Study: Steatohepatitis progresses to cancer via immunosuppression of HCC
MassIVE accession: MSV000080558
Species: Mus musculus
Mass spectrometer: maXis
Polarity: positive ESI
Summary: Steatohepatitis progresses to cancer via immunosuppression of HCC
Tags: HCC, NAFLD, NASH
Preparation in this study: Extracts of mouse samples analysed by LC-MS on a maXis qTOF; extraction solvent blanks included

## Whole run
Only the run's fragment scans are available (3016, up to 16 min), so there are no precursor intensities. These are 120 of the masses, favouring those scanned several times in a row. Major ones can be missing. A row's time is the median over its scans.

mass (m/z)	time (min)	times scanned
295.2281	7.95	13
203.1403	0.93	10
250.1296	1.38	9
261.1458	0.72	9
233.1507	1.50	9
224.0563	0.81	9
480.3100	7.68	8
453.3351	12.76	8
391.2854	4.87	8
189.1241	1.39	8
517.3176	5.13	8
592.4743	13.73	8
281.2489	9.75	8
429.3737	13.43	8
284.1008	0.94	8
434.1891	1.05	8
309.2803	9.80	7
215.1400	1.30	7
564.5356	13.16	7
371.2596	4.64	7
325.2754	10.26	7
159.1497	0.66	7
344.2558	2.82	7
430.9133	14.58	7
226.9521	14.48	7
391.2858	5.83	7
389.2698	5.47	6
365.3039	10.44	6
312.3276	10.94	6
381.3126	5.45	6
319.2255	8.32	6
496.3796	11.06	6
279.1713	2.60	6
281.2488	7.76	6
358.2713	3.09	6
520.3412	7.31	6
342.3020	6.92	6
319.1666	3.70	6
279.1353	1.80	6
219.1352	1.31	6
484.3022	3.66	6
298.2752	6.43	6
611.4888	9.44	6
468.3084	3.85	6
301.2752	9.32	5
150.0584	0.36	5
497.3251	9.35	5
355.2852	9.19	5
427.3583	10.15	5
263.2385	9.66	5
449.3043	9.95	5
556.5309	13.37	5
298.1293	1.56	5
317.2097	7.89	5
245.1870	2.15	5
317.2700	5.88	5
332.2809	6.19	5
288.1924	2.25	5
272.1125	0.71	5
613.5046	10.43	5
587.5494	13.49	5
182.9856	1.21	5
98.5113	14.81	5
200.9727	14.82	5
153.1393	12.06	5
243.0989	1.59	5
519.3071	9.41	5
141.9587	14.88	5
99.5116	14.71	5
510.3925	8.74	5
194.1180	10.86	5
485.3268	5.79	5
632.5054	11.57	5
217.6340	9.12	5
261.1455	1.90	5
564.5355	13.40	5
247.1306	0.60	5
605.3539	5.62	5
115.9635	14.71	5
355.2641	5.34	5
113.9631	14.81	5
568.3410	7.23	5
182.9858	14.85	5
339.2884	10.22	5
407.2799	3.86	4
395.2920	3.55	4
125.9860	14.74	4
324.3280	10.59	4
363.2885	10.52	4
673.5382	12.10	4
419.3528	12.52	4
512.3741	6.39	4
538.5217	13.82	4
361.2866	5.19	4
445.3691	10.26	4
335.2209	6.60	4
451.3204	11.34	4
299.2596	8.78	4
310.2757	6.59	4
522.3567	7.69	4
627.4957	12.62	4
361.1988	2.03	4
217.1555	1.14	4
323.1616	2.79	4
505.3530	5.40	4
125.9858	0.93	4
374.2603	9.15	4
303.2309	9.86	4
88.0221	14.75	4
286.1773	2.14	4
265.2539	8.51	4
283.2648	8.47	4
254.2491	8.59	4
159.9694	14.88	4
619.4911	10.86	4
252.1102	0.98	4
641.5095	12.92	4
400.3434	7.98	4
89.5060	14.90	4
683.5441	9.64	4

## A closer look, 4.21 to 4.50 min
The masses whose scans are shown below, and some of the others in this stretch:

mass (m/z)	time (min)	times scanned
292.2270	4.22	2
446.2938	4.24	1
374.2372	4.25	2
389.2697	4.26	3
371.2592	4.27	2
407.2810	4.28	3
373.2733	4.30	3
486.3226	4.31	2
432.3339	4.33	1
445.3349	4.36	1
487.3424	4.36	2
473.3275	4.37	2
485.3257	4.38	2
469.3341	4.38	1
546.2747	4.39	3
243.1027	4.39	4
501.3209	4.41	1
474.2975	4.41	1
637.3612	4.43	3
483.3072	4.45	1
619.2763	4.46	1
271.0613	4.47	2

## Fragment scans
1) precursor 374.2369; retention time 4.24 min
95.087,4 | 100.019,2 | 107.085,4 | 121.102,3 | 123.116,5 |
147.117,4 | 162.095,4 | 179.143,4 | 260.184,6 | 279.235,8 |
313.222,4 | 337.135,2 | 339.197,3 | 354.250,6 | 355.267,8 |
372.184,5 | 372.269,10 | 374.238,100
Fragments with one fitting formula: 147.117 C11H15+, 107.085 C8H11+. No confident formula. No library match.

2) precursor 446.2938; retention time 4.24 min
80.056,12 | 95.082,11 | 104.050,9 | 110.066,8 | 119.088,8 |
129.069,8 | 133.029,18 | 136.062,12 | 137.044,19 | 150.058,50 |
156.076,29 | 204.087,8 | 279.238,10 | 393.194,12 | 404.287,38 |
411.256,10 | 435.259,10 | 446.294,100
Tentative composition C23H44NO5S+. This scan alone may not settle the call.

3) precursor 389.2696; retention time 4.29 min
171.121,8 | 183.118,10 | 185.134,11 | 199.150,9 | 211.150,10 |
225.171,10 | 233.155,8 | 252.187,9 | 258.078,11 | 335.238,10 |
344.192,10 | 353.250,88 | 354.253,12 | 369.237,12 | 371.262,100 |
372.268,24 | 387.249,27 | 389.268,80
Ion formula C24H37O4+; adduct and structure open.

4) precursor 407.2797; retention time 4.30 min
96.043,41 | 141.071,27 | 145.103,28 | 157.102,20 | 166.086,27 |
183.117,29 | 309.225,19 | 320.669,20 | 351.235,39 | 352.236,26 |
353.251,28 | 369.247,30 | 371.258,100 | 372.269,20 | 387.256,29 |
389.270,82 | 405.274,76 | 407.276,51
Neutral losses: 2 H2O to 371.258. Fragments with one fitting formula: 157.102 C12H13+. No confident formula. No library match.

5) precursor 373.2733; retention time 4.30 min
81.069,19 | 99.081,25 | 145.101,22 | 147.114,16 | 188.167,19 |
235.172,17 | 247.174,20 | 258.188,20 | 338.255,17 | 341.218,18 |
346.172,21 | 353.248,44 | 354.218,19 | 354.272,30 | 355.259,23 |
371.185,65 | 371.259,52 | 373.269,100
Fragments with one fitting formula: 145.101 C11H13+, 99.081 C6H11O+. No confident formula. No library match.

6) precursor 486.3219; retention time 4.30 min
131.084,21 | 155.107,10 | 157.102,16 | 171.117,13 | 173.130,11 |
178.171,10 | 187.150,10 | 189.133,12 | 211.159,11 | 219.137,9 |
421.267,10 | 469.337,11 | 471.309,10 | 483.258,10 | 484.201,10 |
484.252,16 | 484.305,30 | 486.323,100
Tentative composition C29H44NO5+.

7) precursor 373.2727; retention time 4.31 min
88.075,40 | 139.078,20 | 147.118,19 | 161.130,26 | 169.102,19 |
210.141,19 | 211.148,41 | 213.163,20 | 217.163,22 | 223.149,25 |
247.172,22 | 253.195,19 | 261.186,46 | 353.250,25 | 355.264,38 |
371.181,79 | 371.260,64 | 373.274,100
Ion formula C24H37O3+; adduct and structure open. This scan alone may not settle the call.

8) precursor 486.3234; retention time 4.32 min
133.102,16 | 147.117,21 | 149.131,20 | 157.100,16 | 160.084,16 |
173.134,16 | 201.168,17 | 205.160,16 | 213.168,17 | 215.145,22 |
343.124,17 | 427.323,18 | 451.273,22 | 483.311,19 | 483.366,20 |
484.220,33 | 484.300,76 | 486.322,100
Tentative composition C29H44NO5+.

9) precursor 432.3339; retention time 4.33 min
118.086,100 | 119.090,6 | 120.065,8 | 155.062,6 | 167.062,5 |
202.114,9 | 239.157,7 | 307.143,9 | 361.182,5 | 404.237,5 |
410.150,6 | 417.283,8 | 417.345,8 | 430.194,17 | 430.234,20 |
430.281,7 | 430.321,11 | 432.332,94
Fragments with one fitting formula: 120.065 C4H10NO3+, 118.086 C5H12NO2+. No confident formula. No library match.

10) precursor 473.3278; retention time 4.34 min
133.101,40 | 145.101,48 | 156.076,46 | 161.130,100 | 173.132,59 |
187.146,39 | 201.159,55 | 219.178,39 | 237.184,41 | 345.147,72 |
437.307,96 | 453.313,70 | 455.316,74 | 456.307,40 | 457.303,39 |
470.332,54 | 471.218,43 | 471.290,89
Tentative composition C29H45O5+. Much of the strong signal is not assigned to this ion.

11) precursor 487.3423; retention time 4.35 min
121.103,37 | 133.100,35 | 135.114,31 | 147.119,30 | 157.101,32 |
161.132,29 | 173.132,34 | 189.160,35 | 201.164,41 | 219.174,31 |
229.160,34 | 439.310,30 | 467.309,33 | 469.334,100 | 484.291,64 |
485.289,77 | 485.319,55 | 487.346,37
Likely formula C30H46O5 ([M+H]+, ion C30H47O5+). Much of the strong signal is not assigned to this ion.

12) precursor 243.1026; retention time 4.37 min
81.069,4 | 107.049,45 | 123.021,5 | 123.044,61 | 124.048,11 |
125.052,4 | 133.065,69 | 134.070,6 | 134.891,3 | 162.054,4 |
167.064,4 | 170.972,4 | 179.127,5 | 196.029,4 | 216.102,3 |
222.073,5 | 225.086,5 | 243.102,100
Likely formula C15H14O3 ([M+H]+, ion C15H15O3+). This scan alone may not settle the call.
Ranked candidates for C15H14O3 [M+H]+:
  Equol, Oc1ccc(C2COc3cc(O)ccc3C2)cc1 19%
  2-(2-hydroxyphenyl)-3,4-dihydro-2H-chromen-7-ol, Oc1ccc2c(c1)OC(c1ccccc1O)CC2 3%
  other 78%
Peak assignments:
  81.069 C6H9+
  107.049 C7H7O+
  123.044 C7H7O2+
  133.065 C9H9O+
  243.102 precursor

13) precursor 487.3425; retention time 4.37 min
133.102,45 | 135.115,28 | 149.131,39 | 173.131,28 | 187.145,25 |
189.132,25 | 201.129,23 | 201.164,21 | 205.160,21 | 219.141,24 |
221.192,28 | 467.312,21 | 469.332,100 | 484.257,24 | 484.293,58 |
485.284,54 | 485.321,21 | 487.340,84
Ion formula C30H47O5+; adduct and structure open.

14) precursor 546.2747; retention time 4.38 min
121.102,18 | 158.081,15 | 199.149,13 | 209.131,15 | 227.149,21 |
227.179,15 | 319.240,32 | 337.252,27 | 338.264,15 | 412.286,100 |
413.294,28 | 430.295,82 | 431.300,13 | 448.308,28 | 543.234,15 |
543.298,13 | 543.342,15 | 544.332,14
Likely formula C26H43NO9S ([M+H]+, ion C26H44NO9S+).

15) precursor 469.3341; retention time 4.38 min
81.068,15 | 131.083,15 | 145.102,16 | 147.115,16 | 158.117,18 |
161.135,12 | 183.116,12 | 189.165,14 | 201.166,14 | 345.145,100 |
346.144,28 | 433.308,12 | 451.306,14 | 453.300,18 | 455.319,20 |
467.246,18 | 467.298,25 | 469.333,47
Tentative composition C30H45O4+. This scan alone may not settle the call. Much of the strong signal is not assigned to this ion.

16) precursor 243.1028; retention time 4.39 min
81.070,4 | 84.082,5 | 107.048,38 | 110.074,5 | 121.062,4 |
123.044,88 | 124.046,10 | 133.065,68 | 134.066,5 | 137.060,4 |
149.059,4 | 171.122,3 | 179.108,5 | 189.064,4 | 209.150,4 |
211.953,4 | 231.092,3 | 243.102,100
Likely formula C15H14O3 ([M+H]+, ion C15H15O3+). This scan alone may not settle the call.
Ranked candidates for C15H14O3 [M+H]+:
  Equol, Oc1ccc(C2COc3cc(O)ccc3C2)cc1 19%
  2-(2-hydroxyphenyl)-3,4-dihydro-2H-chromen-7-ol, Oc1ccc2c(c1)OC(c1ccccc1O)CC2 3%
  other 78%
Peak assignments:
  81.070 C6H9+
  123.044 C7H7O2+
  133.065 C9H9O+
  137.060 C8H9O2+
  243.102 precursor

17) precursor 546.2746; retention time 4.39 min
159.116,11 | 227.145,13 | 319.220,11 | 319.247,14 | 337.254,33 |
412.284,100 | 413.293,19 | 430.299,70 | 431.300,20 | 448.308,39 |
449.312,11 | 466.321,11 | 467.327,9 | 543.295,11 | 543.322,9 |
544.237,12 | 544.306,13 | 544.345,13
Likely formula C26H43NO9S ([M+H]+, ion C26H44NO9S+). Likely class: Steroids and steroid derivatives.
Ranked candidates for C26H43NO9S [M+H]+:
  CC(CCC(=O)NCC(=O)O)C1CCC2C3C(OS(=O)(=O)O)CC4CC(O)CCC4(C)C3CC(O)C12C 14%
  CC(CCC(=O)NCC(=O)O)C1CCC2C3C(O)CC4CC(OS(=O)(=O)O)CCC4(C)C3CC(O)C12C 8%
  Cholane glycine derivative, CC(CCC(=O)NCC(=O)O)C1CCC2C3C(O)CC4CC(O)CCC4(C)C3CC(OS(=O)(=O)O)C12C 4%
  other 74%
Peak assignments:
  337.254 C24H33O+
  412.284 C23H40O6+•
  430.299 C23H44NO4S+
  448.308 C26H42NO5+ (H2O4S lost)

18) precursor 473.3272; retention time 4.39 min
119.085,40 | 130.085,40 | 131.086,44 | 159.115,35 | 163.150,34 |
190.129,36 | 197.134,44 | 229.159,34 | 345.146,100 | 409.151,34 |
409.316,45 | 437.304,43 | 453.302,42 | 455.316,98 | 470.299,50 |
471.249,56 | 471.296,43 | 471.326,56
Neutral losses: H2O to 455.316, 2 H2O to 437.304. Fragments with one fitting formula: 131.086 C10H11+, 119.085 C9H11+. No confident formula. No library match.

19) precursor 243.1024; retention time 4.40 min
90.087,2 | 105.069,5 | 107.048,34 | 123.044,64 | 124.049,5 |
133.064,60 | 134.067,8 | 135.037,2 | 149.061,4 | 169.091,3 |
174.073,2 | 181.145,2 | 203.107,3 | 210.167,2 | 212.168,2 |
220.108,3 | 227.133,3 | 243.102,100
Likely formula C15H14O3 ([M+H]+, ion C15H15O3+). This scan alone may not settle the call.
Ranked candidates for C15H14O3 [M+H]+:
  Equol, Oc1ccc(C2COc3cc(O)ccc3C2)cc1 19%
  2-(2-hydroxyphenyl)-3,4-dihydro-2H-chromen-7-ol, Oc1ccc2c(c1)OC(c1ccccc1O)CC2 3%
  other 78%
Peak assignments:
  105.069 C8H9+
  123.044 C7H7O2+
  133.064 C9H9O+
  149.061 C9H9O2+ (C6H6O lost)
  243.102 precursor

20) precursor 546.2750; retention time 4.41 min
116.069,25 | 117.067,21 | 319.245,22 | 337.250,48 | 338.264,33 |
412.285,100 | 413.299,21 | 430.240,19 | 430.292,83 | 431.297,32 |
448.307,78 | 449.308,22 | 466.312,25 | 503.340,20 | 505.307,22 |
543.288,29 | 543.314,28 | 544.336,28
Likely formula C26H43NO9S ([M+H]+, ion C26H44NO9S+).

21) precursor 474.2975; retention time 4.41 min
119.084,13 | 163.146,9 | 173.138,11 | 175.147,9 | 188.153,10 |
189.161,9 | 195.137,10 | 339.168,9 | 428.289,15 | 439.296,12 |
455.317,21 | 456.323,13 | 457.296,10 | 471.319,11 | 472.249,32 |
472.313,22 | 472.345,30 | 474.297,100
Tentative composition C24H41N3NaO5+. Another ion of the same compound would help confirm this.

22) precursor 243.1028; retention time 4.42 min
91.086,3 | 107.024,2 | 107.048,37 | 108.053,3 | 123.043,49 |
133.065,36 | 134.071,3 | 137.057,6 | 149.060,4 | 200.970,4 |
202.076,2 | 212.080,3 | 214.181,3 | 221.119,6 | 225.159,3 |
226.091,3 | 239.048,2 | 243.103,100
Likely formula C15H14O3 ([M+H]+, ion C15H15O3+). This scan alone may not settle the call.
Ranked candidates for C15H14O3 [M+H]+:
  Equol, Oc1ccc(C2COc3cc(O)ccc3C2)cc1 19%
  2-(2-hydroxyphenyl)-3,4-dihydro-2H-chromen-7-ol, Oc1ccc2c(c1)OC(c1ccccc1O)CC2 3%
  other 78%
Peak assignments:
  123.043 C7H7O2+
  133.065 C9H9O+
  149.060 C9H9O2+ (C6H6O lost)
  243.103 precursor

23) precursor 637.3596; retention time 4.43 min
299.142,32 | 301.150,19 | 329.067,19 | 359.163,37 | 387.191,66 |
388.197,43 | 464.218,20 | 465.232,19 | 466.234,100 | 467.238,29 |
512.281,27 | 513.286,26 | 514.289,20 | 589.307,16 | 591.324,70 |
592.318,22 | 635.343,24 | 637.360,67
No confident formula. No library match.

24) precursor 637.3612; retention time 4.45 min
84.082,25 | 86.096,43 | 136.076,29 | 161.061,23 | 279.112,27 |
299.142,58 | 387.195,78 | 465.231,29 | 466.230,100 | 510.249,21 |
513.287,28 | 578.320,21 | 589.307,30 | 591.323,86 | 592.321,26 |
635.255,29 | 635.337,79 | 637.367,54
Fragments with one fitting formula: 136.076 C8H10NO+, 86.096 C5H12N+, 84.082 C5H10N+. No confident formula. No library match.

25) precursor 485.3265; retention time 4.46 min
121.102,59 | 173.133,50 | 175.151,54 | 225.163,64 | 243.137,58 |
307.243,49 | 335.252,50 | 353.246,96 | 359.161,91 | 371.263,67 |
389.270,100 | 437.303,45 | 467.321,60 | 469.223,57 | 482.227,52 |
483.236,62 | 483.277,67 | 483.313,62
Tentative composition C30H45O5+. Much of the strong signal is not assigned to this ion.

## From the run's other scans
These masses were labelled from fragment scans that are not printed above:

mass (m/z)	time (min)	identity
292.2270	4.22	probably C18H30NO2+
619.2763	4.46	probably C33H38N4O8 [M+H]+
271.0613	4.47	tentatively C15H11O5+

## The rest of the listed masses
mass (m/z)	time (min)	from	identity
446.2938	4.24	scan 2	tentatively C23H44NO5S+
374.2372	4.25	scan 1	unlabelled
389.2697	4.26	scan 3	probably C24H37O4+
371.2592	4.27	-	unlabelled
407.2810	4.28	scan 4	unlabelled
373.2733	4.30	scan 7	probably C24H37O3+
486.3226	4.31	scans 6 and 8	tentatively C29H44NO5+
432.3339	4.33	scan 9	unlabelled
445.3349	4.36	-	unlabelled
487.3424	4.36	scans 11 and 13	probably C30H46O5 [M+H]+ (the spectrum may be mixed)
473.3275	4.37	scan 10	tentatively C29H45O5+ (the spectrum may be mixed)
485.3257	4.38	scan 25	tentatively C30H45O5+ (the spectrum may be mixed)
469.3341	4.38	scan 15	tentatively C30H45O4+ (the spectrum may be mixed)
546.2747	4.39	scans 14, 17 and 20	probably C26H43NO9S [M+H]+
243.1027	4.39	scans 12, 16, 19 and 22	probably C15H14O3 [M+H]+
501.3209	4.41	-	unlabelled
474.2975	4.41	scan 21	tentatively C24H41N3NaO5+
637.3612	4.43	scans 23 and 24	unlabelled
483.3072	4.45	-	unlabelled